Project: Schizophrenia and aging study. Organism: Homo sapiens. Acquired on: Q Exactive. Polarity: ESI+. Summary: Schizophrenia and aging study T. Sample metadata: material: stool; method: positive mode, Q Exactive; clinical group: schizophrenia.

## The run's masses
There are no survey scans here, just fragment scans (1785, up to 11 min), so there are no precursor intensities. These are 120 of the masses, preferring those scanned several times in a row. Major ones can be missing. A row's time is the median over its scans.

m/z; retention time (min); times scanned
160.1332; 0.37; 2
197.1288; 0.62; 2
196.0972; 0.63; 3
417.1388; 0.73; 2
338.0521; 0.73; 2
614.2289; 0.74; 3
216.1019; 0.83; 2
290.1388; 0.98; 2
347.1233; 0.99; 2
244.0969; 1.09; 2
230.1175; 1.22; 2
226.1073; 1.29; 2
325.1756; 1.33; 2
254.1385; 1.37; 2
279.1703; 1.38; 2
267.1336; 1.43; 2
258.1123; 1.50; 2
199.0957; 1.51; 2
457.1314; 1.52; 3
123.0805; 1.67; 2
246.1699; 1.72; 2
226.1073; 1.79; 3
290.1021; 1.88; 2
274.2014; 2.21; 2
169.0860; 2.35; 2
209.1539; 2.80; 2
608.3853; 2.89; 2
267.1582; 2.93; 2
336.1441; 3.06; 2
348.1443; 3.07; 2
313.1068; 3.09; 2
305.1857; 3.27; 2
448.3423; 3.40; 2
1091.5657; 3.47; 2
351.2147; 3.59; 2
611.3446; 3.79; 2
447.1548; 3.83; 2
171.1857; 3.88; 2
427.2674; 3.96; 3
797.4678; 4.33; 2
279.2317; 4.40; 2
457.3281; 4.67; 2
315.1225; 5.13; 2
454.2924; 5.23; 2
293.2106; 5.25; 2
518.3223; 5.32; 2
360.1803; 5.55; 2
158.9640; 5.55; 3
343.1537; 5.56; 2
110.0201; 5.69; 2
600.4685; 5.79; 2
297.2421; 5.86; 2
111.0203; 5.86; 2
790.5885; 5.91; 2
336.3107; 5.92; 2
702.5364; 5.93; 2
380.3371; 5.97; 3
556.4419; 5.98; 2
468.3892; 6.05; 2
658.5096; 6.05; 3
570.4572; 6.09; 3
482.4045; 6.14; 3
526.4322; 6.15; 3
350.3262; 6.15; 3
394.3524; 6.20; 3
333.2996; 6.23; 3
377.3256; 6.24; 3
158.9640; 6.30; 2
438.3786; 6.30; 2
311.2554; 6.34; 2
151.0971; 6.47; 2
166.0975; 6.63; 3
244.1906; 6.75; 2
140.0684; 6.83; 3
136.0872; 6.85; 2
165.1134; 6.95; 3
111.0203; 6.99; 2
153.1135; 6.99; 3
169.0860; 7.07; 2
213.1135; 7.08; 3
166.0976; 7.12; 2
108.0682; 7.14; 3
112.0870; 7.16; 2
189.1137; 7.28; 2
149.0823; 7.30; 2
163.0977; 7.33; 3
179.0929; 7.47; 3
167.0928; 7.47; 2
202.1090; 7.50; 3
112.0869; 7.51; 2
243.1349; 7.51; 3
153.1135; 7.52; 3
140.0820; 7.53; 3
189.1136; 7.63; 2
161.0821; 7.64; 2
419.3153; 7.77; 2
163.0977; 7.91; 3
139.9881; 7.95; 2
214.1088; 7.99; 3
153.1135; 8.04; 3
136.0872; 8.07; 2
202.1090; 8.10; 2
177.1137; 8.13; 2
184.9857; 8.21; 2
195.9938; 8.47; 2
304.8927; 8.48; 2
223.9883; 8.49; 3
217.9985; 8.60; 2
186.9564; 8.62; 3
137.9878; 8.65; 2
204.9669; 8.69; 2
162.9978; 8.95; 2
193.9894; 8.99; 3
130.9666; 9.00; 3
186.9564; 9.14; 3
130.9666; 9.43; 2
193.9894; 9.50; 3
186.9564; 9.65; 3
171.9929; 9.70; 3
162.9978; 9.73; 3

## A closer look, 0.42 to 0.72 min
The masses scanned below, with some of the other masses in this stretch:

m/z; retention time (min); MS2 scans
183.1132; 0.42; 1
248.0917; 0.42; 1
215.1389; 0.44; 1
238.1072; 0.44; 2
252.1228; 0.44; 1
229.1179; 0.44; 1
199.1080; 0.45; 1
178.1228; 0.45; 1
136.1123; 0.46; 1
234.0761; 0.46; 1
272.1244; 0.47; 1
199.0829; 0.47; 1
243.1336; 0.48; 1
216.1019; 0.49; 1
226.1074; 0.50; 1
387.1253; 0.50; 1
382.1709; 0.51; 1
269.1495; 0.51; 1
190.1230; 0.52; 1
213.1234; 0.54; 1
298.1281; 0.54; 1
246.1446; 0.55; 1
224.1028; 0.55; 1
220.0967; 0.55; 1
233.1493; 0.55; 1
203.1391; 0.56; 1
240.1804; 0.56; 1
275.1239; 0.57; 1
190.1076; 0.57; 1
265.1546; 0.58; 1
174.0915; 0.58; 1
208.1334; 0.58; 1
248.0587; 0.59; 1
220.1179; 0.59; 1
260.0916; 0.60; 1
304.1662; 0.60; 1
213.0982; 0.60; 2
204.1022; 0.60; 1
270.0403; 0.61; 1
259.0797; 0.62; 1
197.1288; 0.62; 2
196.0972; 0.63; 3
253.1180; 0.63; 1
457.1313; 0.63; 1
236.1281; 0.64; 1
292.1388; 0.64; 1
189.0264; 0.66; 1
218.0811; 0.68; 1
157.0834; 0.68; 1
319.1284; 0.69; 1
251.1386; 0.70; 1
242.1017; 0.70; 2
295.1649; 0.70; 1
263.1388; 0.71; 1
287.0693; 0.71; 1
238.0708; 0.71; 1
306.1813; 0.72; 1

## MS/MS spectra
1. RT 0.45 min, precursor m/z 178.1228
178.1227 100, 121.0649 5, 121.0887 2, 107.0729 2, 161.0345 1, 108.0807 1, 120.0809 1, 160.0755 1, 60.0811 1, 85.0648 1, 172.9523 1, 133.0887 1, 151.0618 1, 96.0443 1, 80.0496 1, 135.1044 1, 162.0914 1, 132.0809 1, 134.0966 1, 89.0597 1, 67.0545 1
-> Composition C11H16NO+; not identified further. Estimated probability 0.99.
Fragment ions:
- 178.1227 C11H16NO+ (precursor)
- 162.0914 C10H12NO+
- 135.1044 C9H13N+•
- 134.0966 C9H12N+
- 132.0809 C9H10N+
- 121.0887 C8H11N+•
- 121.0649 C8H9O+
- 120.0809 C8H10N+
- 108.0807 C7H10N+
- 107.0729 C7H9N+•
- 96.0443 C5H6NO+
- 85.0648 C5H9O+
- 80.0496 C5H6N+
- 67.0545 C5H7+
- 60.0811 C3H10N+

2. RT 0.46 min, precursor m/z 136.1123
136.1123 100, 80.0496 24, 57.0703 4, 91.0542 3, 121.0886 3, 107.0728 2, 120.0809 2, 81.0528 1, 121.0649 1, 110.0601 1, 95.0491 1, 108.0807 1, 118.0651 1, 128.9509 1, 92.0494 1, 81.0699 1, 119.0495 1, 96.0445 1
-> Composition C9H14N+; not identified further. Estimated probability 1.00.
Fragment ions:
- 136.1123 C9H14N+ (precursor)
- 121.0886 C8H11N+•
- 120.0809 C8H10N+
- 108.0807 C7H10N+
- 92.0494 C6H6N+
- 91.0542 C7H7+
- 80.0496 C5H6N+
- 57.0703 C4H9+

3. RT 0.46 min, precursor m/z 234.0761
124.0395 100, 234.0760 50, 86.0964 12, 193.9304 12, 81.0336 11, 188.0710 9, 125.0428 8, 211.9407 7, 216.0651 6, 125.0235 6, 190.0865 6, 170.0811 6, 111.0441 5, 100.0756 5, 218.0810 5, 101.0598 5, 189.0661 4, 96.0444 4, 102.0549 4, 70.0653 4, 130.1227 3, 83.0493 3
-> Composition C12H12NO4+; not identified further. Estimated probability 1.00.
Fragment ions:
- 234.0760 C12H12NO4+ (precursor)
- 216.0651 C12H10NO3+
- 190.0865 C11H12NO2+
- 188.0710 C11H10NO2+
- 125.0235 C6H5O3+
- 124.0395 C6H6NO2+
- 111.0441 C6H7O2+
- 96.0444 C5H6NO+
- 81.0336 C5H5O+

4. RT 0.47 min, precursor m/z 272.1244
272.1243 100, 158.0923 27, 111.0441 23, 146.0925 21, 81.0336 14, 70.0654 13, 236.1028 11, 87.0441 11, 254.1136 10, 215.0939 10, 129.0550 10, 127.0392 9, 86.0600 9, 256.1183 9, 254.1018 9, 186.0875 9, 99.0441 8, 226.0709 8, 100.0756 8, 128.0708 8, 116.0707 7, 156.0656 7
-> Ion formula probably C11H18N3O5+. Estimated probability 0.90.
Fragment ions:
- 272.1243 C11H18N3O5+ (precursor)
- 254.1136 C11H16N3O4+
- 236.1028 C11H14N3O3+
- 226.0709 C10H12NO5+
- 186.0875 C7H12N3O3+
- 158.0923 C6H12N3O2+
- 156.0656 C7H10NO3+
- 146.0925 C5H12N3O2+
- 129.0550 C6H9O3+
- 128.0708 C6H10NO2+
- 127.0392 C6H7O3+
- 116.0707 C5H10NO2+
- 111.0441 C6H7O2+
- 100.0756 C5H10NO+
- 99.0441 C5H7O2+
- 87.0441 C4H7O2+
- 86.0600 C4H8NO+
- 81.0336 C5H5O+
- 70.0654 C4H8N+

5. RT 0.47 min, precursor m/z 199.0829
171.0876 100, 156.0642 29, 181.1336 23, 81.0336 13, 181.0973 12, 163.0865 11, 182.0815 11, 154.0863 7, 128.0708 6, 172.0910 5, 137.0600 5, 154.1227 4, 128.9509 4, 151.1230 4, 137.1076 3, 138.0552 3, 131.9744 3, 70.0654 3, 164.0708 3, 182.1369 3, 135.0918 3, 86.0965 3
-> Likely formula C7H10N4O3 ([M+H]+, ion C7H11N4O3+). Estimated probability 0.91.
Fragment ions:
- 171.0876 C6H11N4O2+
- 156.0642 C5H8N4O2+•
- 128.0708 C6H10NO2+
- 81.0336 C5H5O+

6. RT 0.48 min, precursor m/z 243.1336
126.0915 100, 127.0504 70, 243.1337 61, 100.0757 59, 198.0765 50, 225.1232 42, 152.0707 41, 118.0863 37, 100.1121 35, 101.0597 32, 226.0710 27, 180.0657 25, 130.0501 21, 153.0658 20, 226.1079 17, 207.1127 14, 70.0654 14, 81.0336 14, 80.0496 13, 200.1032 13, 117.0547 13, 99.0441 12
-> Composition C11H19N2O4+; not identified further. Estimated probability 0.99.
Fragment ions:
- 243.1337 C11H19N2O4+ (precursor)
- 226.1079 C11H16NO4+
- 225.1232 C11H17N2O3+
- 207.1127 C11H15N2O2+
- 198.0765 C9H12NO4+
- 180.0657 C9H10NO3+
- 153.0658 C7H9N2O2+
- 152.0707 C8H10NO2+
- 130.0501 C5H8NO3+
- 127.0504 C5H7N2O2+
- 126.0915 C7H12NO+
- 118.0863 C5H12NO2+
- 117.0547 C5H9O3+
- 101.0597 C5H9O2+
- 100.1121 C6H14N+
- 100.0757 C5H10NO+
- 99.0441 C5H7O2+
- 81.0336 C5H5O+
- 80.0496 C5H6N+
- 70.0654 C4H8N+

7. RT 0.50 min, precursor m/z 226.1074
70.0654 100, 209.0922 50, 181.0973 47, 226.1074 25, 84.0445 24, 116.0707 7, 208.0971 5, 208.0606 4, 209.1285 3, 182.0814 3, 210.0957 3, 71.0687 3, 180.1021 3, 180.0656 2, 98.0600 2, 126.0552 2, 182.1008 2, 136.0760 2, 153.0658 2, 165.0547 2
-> Composition C11H16NO4+; not identified further. Estimated probability 0.99. Class: Carboxylic acids and derivatives.
Fragment ions:
- 226.1074 C11H16NO4+ (precursor)
- 208.0971 C11H14NO3+
- 116.0707 C5H10NO2+
- 84.0445 C4H6NO+
- 70.0654 C4H8N+

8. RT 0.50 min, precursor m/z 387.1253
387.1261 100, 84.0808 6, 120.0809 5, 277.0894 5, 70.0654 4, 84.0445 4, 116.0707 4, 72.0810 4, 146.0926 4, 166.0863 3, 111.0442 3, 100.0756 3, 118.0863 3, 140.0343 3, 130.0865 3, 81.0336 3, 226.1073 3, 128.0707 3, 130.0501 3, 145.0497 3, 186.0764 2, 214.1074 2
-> By mass alone: 146.0926 C5H12N3O2+, 145.0497 C6H9O4+, 140.0343 C6H6NO3+, 130.0865 C6H12NO2+, 130.0501 C5H8NO3+, 128.0707 C6H10NO2+, 120.0809 C8H10N+, 118.0863 C5H12NO2+, 116.0707 C5H10NO2+, 111.0442 C6H7O2+, 100.0756 C5H10NO+, 84.0808 C5H10N+, 84.0445 C4H6NO+, 81.0336 C5H5O+, 72.0810 C4H10N+, 70.0654 C4H8N+. Candidate ion formulas, none certain: C13H19N6O8+, score 0.17.

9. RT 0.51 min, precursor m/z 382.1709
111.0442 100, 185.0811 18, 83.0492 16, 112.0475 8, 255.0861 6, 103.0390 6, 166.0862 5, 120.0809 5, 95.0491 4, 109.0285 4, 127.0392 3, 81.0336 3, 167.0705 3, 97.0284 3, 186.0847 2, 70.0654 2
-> Likely formula C15H24O10 ([M+NH4]+, ion C15H28NO10+). Estimated probability 0.97.
Fragment ions:
- 255.0861 C12H15O6+
- 185.0811 C9H13O4+
- 166.0862 C9H12NO2+
- 111.0442 C6H7O2+
- 103.0390 C4H7O3+
- 95.0491 C6H7O+
- 83.0492 C5H7O+

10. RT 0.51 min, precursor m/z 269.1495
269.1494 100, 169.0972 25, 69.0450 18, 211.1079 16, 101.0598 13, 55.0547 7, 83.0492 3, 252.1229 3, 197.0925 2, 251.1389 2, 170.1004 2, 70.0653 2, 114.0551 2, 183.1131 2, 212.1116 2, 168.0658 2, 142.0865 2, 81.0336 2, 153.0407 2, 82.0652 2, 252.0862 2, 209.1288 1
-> Ion formula probably C13H21N2O4+. This ion alone may not settle the call. Estimated probability 0.65.
Fragment ions:
- 269.1494 C13H21N2O4+ (precursor)
- 252.1229 C13H18NO4+
- 251.1389 C13H19N2O3+
- 211.1079 C10H15N2O3+
- 209.1288 C11H17N2O2+
- 197.0925 C9H13N2O3+
- 183.1131 C9H15N2O2+
- 169.0972 C8H13N2O2+
- 168.0658 C8H10NO3+
- 142.0865 C7H12NO2+
- 114.0551 C5H8NO2+
- 101.0598 C5H9O2+
- 83.0492 C5H7O+
- 82.0652 C5H8N+
- 81.0336 C5H5O+
- 70.0653 C4H8N+
- 69.0450 C3H5N2+
- 55.0547 C4H7+

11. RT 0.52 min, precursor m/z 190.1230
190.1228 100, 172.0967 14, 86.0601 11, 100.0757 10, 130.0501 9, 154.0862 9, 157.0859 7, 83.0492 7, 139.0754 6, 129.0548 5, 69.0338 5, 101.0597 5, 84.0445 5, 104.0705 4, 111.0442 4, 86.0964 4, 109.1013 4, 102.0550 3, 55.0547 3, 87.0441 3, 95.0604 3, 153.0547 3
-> Ion formula probably C12H16NO+. This ion alone may not settle the call.

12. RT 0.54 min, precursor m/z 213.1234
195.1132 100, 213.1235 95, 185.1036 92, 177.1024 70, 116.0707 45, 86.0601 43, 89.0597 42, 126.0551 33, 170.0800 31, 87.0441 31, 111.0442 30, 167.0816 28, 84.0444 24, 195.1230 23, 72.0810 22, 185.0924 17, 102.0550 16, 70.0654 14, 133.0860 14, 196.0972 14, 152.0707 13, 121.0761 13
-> Likely formula C10H16N2O3 ([M+H]+, ion C10H17N2O3+). Estimated probability 0.94.
Fragment ions:
- 213.1235 C10H17N2O3+ (precursor)
- 196.0972 C10H14NO3+
- 195.1132 C10H15N2O2+
- 185.0924 C8H13N2O3+
- 177.1024 C10H13N2O+
- 167.0816 C8H11N2O2+
- 152.0707 C8H10NO2+
- 133.0860 C6H13O3+
- 126.0551 C6H8NO2+
- 121.0761 C7H9N2+
- 116.0707 C5H10NO2+
- 111.0442 C6H7O2+
- 102.0550 C4H8NO2+
- 89.0597 C4H9O2+
- 87.0441 C4H7O2+
- 86.0601 C4H8NO+
- 84.0444 C4H6NO+
- 72.0810 C4H10N+
- 70.0654 C4H8N+
Ranked candidates for C10H16N2O3 [M+H]+:
- OCCc1cnc(CCO)c(CCO)n1 (in silico) (0.16)
- something else (0.84)

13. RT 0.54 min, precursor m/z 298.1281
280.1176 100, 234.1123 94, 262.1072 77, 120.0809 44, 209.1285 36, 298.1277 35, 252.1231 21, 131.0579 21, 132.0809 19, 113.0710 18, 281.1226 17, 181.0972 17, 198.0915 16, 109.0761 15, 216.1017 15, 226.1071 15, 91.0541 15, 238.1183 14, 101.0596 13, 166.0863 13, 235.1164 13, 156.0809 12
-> Likely formula C14H19NO6 ([M+H]+, ion C14H20NO6+). Estimated probability 0.93. Class: Carboxylic acids and derivatives.
Fragment ions:
- 298.1277 C14H20NO6+ (precursor)
- 280.1176 C14H18NO5+
- 262.1072 C14H16NO4+
- 252.1231 C13H18NO4+
- 234.1123 C13H16NO3+
- 226.1071 C11H16NO4+
- 216.1017 C13H14NO2+
- 198.0915 C13H12NO+
- 166.0863 C9H12NO2+
- 156.0809 C11H10N+
- 132.0809 C9H10N+
- 120.0809 C8H10N+
- 101.0596 C5H9O2+
- 91.0541 C7H7+
Ranked candidates for C14H19NO6 [M+H]+:
- O=C(O)C(Cc1ccccc1)NCC1(O)OCC(O)C1O (0.24)
- O=C(O)C(Cc1ccccc1)NCC(=O)C(O)C(O)CO (0.19)
- something else (0.57)

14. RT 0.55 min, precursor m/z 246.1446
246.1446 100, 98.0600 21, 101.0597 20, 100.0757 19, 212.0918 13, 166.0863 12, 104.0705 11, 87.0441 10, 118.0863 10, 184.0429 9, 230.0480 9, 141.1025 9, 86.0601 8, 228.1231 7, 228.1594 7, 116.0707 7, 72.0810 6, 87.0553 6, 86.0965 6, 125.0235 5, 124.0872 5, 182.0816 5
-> Likely formula C10H19N3O4 ([M+H]+, ion C10H20N3O4+). Estimated probability 0.96. Class: Carboxylic acids and derivatives.
Fragment ions:
- 246.1446 C10H20N3O4+ (precursor)
- 182.0816 C9H12NO3+
- 166.0863 C9H12NO2+
- 141.1025 C7H13N2O+
- 125.0235 C6H5O3+
- 124.0872 C6H10N3+
- 118.0863 C5H12NO2+
- 116.0707 C5H10NO2+
- 104.0705 C4H10NO2+
- 101.0597 C5H9O2+
- 100.0757 C5H10NO+
- 98.0600 C5H8NO+
- 87.0553 C3H7N2O+
- 87.0441 C4H7O2+
- 86.0965 C5H12N+
- 86.0601 C4H8NO+
- 72.0810 C4H10N+

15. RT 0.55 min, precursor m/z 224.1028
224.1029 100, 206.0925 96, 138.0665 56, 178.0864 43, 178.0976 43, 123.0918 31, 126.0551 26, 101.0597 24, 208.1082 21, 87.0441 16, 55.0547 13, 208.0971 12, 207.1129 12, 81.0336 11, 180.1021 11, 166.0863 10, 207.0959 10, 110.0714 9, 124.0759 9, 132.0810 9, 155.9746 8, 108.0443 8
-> Composition C10H14N3O3+; not identified further. Estimated probability 0.98.
Fragment ions:
- 224.1029 C10H14N3O3+ (precursor)
- 206.0925 C10H12N3O2+
- 178.0976 C9H12N3O+
- 166.0863 C9H12NO2+
- 138.0665 C6H8N3O+
- 132.0810 C9H10N+
- 126.0551 C6H8NO2+
- 124.0759 C7H10NO+
- 123.0918 C7H11N2+
- 110.0714 C5H8N3+
- 108.0443 C6H6NO+
- 101.0597 C5H9O2+
- 87.0441 C4H7O2+
- 81.0336 C5H5O+
- 55.0547 C4H7+

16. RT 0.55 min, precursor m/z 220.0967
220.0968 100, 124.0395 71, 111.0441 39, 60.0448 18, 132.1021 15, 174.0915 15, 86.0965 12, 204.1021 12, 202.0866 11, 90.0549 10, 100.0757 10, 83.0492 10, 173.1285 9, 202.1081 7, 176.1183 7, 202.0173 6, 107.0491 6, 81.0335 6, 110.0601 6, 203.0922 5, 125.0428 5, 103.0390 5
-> Composition C12H14NO3+; not identified further. Estimated probability 1.00.
Fragment ions:
- 220.0968 C12H14NO3+ (precursor)
- 202.0866 C12H12NO2+
- 174.0915 C11H12NO+
- 124.0395 C6H6NO2+
- 111.0441 C6H7O2+
- 110.0601 C6H8NO+
- 107.0491 C7H7O+
- 103.0390 C4H7O3+
- 100.0757 C5H10NO+
- 90.0549 C3H8NO2+
- 83.0492 C5H7O+
- 81.0335 C5H5O+
- 60.0448 C2H6NO+

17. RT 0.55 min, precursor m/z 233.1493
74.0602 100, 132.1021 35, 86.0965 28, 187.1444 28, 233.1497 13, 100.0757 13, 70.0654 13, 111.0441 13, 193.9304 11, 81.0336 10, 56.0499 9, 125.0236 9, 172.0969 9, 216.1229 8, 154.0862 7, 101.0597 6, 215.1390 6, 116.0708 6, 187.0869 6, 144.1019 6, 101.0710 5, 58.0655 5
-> Likely formula C10H20N2O4 ([M+H]+, ion C10H21N2O4+). Estimated probability 0.99. Class: Carboxylic acids and derivatives.
Fragment ions:
- 233.1497 C10H21N2O4+ (precursor)
- 216.1229 C10H18NO4+
- 215.1390 C10H19N2O3+
- 187.1444 C9H19N2O2+
- 172.0969 C8H14NO3+
- 154.0862 C8H12NO2+
- 144.1019 C7H14NO2+
- 132.1021 C6H14NO2+
- 125.0236 C6H5O3+
- 116.0708 C5H10NO2+
- 111.0441 C6H7O2+
- 101.0710 C4H9N2O+
- 101.0597 C5H9O2+
- 100.0757 C5H10NO+
- 86.0965 C5H12N+
- 81.0336 C5H5O+
- 74.0602 C3H8NO+
- 70.0654 C4H8N+
- 58.0655 C3H8N+
- 56.0499 C3H6N+
Ranked candidates for C10H20N2O4 [M+H]+:
- Threonylleucine, CC(C)CC(NC(=O)C(N)C(C)O)C(=O)O (0.08)
- Thr-Ile, CCC(C)C(NC(=O)C(N)C(C)O)C(=O)O (0.04)
- something else (0.88)

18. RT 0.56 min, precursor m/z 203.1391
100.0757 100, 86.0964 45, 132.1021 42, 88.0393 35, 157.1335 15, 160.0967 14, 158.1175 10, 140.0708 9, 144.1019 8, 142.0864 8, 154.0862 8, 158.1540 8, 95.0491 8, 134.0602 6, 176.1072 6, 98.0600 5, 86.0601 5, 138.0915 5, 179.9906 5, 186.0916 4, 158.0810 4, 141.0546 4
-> Likely formula C9H18N2O3 ([M+H]+, ion C9H19N2O3+). Estimated probability 0.92. Class: Carboxylic acids and derivatives.
Fragment ions:
- 160.0967 C7H14NO3+
- 158.1175 C8H16NO2+
- 158.0810 C7H12NO3+
- 157.1335 C8H17N2O+
- 154.0862 C8H12NO2+
- 144.1019 C7H14NO2+
- 142.0864 C7H12NO2+
- 140.0708 C7H10NO2+
- 138.0915 C8H12NO+
- 132.1021 C6H14NO2+
- 100.0757 C5H10NO+
- 98.0600 C5H8NO+
- 95.0491 C6H7O+
- 88.0393 C3H6NO2+
- 86.0964 C5H12N+
- 86.0601 C4H8NO+
Ranked candidates for C9H18N2O3 [M+H]+:
- Ala-Leu, CC(C)CC(NC(=O)C(C)N)C(=O)O (0.11)
- Ala-Ile, CCC(C)C(NC(=O)C(C)N)C(=O)O (0.08)
- something else (0.81)

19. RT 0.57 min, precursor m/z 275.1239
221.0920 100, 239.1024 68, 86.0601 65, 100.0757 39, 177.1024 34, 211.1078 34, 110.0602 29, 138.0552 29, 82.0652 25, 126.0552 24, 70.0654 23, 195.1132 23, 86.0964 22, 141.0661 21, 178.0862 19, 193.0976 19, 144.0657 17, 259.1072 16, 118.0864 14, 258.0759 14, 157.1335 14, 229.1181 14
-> Likely formula C11H18N2O6 ([M+H]+, ion C11H19N2O6+). Estimated probability 0.94.
Fragment ions:
- 239.1024 C11H15N2O4+
- 229.1181 C10H17N2O4+
- 221.0920 C11H13N2O3+
- 211.1078 C10H15N2O3+
- 195.1132 C10H15N2O2+
- 193.0976 C10H13N2O2+
- 178.0862 C10H12NO2+
- 177.1024 C10H13N2O+
- 157.1335 C8H17N2O+
- 144.0657 C6H10NO3+
- 141.0661 C6H9N2O2+
- 138.0552 C7H8NO2+
- 126.0552 C6H8NO2+
- 118.0864 C5H12NO2+
- 110.0602 C6H8NO+
- 100.0757 C5H10NO+
- 86.0964 C5H12N+
- 86.0601 C4H8NO+
- 82.0652 C5H8N+
- 70.0654 C4H8N+

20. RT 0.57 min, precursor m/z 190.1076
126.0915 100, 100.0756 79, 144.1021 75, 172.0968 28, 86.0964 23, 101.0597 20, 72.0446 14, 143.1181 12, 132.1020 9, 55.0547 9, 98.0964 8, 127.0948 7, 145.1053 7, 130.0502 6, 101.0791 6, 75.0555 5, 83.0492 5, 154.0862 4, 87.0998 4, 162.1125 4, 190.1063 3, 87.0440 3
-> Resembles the [M+H]+ spectrum of N,N-Bis(2-hydroxyethyl)formamide (O=CN(CCO)CCO, m/z 134.0812); the precursor differs by +C3H4O. So [M+H]+ of C8H15NO4. The link is tentative.
Fragment ions:
- 190.1063 C8H16NO4+ (precursor)
- 172.0968 C8H14NO3+
- 162.1125 C7H16NO3+
- 144.1021 C7H14NO2+
- 126.0915 C7H12NO+
- 101.0597 C5H9O2+
- 100.0756 C5H10NO+
- 72.0446 C3H6NO+

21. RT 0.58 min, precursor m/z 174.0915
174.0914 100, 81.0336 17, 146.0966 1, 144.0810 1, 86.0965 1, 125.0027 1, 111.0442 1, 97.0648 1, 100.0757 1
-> Composition C11H12NO+; not identified further. Estimated probability 0.96.
Fragment ions:
- 174.0914 C11H12NO+ (precursor)
- 146.0966 C10H12N+
- 144.0810 C10H10N+
- 81.0336 C5H5O+

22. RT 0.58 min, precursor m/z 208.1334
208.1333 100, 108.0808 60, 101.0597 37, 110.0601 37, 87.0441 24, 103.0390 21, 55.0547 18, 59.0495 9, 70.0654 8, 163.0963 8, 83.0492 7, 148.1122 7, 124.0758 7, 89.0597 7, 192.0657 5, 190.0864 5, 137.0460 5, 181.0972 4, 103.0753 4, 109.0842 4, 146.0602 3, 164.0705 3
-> Composition C12H18NO2+; not identified further. Estimated probability 1.00.
Fragment ions:
- 208.1333 C12H18NO2+ (precursor)
- 164.0705 C9H10NO2+
- 148.1122 C10H14N+
- 146.0602 C9H8NO+
- 124.0758 C7H10NO+
- 110.0601 C6H8NO+
- 108.0808 C7H10N+
- 103.0753 C5H11O2+
- 101.0597 C5H9O2+
- 87.0441 C4H7O2+
- 83.0492 C5H7O+
- 70.0654 C4H8N+
- 59.0495 C3H7O+
- 55.0547 C4H7+

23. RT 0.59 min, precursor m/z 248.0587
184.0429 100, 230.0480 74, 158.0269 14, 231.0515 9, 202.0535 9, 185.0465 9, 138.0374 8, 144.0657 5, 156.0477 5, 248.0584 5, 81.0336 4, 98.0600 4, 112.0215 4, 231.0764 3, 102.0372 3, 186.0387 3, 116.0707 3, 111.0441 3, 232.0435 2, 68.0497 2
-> Likely formula C9H13NO5S ([M+H]+, ion C9H14NO5S+). Estimated probability 0.87. Class: Carboxylic acids and derivatives.
Fragment ions:
- 248.0584 C9H14NO5S+ (precursor)
- 230.0480 C9H12NO4S+
- 202.0535 C8H12NO3S+
- 184.0429 C8H10NO2S+
- 158.0269 C6H8NO2S+
- 156.0477 C7H10NOS+
- 144.0657 C6H10NO3+
- 138.0374 C7H8NS+
- 112.0215 C5H6NS+
- 98.0600 C5H8NO+
- 81.0336 C5H5O+
Ranked candidates for C9H13NO5S [M+H]+:
- CSCCC(NC(=O)C=CC(=O)O)C(=O)O (0.33)
- C=C(C(=O)O)C(=O)NC(CCSC)C(=O)O (in silico) (0.04)
- something else (0.63)

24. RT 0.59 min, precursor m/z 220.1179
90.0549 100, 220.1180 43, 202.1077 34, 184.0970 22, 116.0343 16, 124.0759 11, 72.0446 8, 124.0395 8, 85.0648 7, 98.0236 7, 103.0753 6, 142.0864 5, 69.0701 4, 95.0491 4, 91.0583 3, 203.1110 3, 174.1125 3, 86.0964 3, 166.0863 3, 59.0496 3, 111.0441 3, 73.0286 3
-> [M+H]+, C9H17NO5, C(=O)(O)CCNC(=O)C(O)C(C)(C)CO, pantothenic acid [level 2] Stereochemistry is not determined. Class: Organic oxygen compounds / Organooxygen compounds.
Fragment ions:
- 220.1180 C9H18NO5+ (precursor)
- 202.1077 C9H16NO4+
- 184.0970 C9H14NO3+
- 174.1125 C8H16NO3+
- 166.0863 C9H12NO2+
- 142.0864 C7H12NO2+
- 124.0759 C7H10NO+
- 116.0343 C4H6NO3+ (*C(=O)NCCC(=O)O)
- 103.0753 C5H11O2+ (*C(O)C(C)(C)CO)
- 98.0236 C4H4NO2+
- 95.0491 C6H7O+
- 90.0549 C3H8NO2+
- 86.0964 C5H12N+
- 85.0648 C5H9O+
- 73.0286 C3H5O2+
- 72.0446 C3H6NO+
- 69.0701 C5H9+
- 59.0496 C3H7O+

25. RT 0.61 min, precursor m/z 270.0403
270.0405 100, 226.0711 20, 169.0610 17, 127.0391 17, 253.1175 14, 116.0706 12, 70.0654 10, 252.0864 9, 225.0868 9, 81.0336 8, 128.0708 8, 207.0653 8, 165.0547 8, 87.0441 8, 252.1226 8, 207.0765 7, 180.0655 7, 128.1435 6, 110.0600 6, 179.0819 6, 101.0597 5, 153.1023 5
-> Comes out with scan 23, and together they fit one molecule, C9H13NO5S, as [M+H]+ there and [M+Na]+ here. So this ion is probably C9H13NNaO5S+.

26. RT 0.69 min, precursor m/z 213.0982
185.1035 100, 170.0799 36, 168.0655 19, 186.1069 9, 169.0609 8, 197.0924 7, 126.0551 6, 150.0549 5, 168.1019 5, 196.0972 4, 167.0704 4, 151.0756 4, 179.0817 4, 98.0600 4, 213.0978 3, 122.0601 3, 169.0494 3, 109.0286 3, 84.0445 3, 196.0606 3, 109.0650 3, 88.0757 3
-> Likely formula C8H12N4O3 ([M+H]+, ion C8H13N4O3+). Estimated probability 0.91.
Fragment ions:
- 213.0978 C8H13N4O3+ (precursor)
- 185.1035 C7H13N4O2+
- 170.0799 C6H10N4O2+•
- 169.0609 C7H9N2O3+
- 126.0551 C6H8NO2+
Ranked candidates for C8H12N4O3 [M+H]+:
- CN(C=O)c1c(N)n(C)c(=O)n(C)c1=O (0.48)
- something else (0.52)

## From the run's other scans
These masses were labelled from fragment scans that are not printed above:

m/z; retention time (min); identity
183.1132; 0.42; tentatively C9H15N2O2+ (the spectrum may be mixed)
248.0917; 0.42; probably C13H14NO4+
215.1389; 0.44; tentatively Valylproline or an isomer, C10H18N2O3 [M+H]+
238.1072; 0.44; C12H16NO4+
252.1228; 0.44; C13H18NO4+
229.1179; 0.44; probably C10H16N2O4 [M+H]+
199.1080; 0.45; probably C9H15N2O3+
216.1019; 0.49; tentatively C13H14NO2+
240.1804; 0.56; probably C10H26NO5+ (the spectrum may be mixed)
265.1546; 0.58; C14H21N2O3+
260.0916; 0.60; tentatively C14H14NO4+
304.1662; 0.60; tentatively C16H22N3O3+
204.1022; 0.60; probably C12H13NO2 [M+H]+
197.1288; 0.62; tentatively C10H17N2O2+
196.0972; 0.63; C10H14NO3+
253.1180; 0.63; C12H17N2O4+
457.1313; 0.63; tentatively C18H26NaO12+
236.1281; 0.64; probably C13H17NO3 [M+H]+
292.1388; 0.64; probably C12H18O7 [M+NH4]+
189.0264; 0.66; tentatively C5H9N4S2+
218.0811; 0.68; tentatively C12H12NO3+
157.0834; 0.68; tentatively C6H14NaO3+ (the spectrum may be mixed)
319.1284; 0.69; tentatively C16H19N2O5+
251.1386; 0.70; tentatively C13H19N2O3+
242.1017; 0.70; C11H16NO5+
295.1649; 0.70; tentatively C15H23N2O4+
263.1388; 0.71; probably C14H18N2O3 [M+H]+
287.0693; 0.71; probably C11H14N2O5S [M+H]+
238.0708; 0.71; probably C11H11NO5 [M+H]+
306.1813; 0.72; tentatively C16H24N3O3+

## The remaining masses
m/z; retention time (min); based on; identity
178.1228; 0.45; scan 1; C11H16NO+
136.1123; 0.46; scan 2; C9H14N+
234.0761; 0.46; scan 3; C12H12NO4+
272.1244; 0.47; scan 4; tentatively C11H18N3O5+
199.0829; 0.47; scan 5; probably C7H10N4O3 [M+H]+
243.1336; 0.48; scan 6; C11H19N2O4+
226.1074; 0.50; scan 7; C11H16NO4+
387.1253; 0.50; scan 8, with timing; probably [M+Na]+ of the molecule that gives 382.1709 (C15H24O10)
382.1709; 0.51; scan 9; probably C15H24O10 [M+NH4]+
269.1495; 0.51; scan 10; tentatively C13H21N2O4+
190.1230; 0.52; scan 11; tentatively C12H16NO+
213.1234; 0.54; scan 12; probably C10H16N2O3 [M+H]+
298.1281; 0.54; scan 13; probably C14H19NO6 [M+H]+
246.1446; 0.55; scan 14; probably C10H19N3O4 [M+H]+
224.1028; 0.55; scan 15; C10H14N3O3+
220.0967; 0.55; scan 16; C12H14NO3+
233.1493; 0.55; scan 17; probably C10H20N2O4 [M+H]+
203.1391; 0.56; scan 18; probably C9H18N2O3 [M+H]+
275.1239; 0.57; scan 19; probably C11H18N2O6 [M+H]+
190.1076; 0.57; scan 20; probably C8H15NO4 [M+H]+
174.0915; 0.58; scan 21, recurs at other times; C11H12NO+ (perhaps background, or a peak's tail)
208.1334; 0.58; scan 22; C12H18NO2+
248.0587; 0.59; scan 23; probably C9H13NO5S [M+H]+
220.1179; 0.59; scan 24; putatively pantothenic acid, C9H17NO5 [M+H]+
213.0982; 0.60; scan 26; probably C8H12N4O3 [M+H]+
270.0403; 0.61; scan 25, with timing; probably [M+Na]+ of the molecule that gives 248.0587 (C9H13NO5S)
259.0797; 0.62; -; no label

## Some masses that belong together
- At 0.51 min, 2 masses probably come from one molecule, C15H24O10: 382.1709 [M+NH4]+ and 387.1253 [M+Na]+.
- At 0.59 min, 2 masses probably come from one molecule, C9H13NO5S: 248.0587 [M+H]+ and 270.0403 [M+Na]+.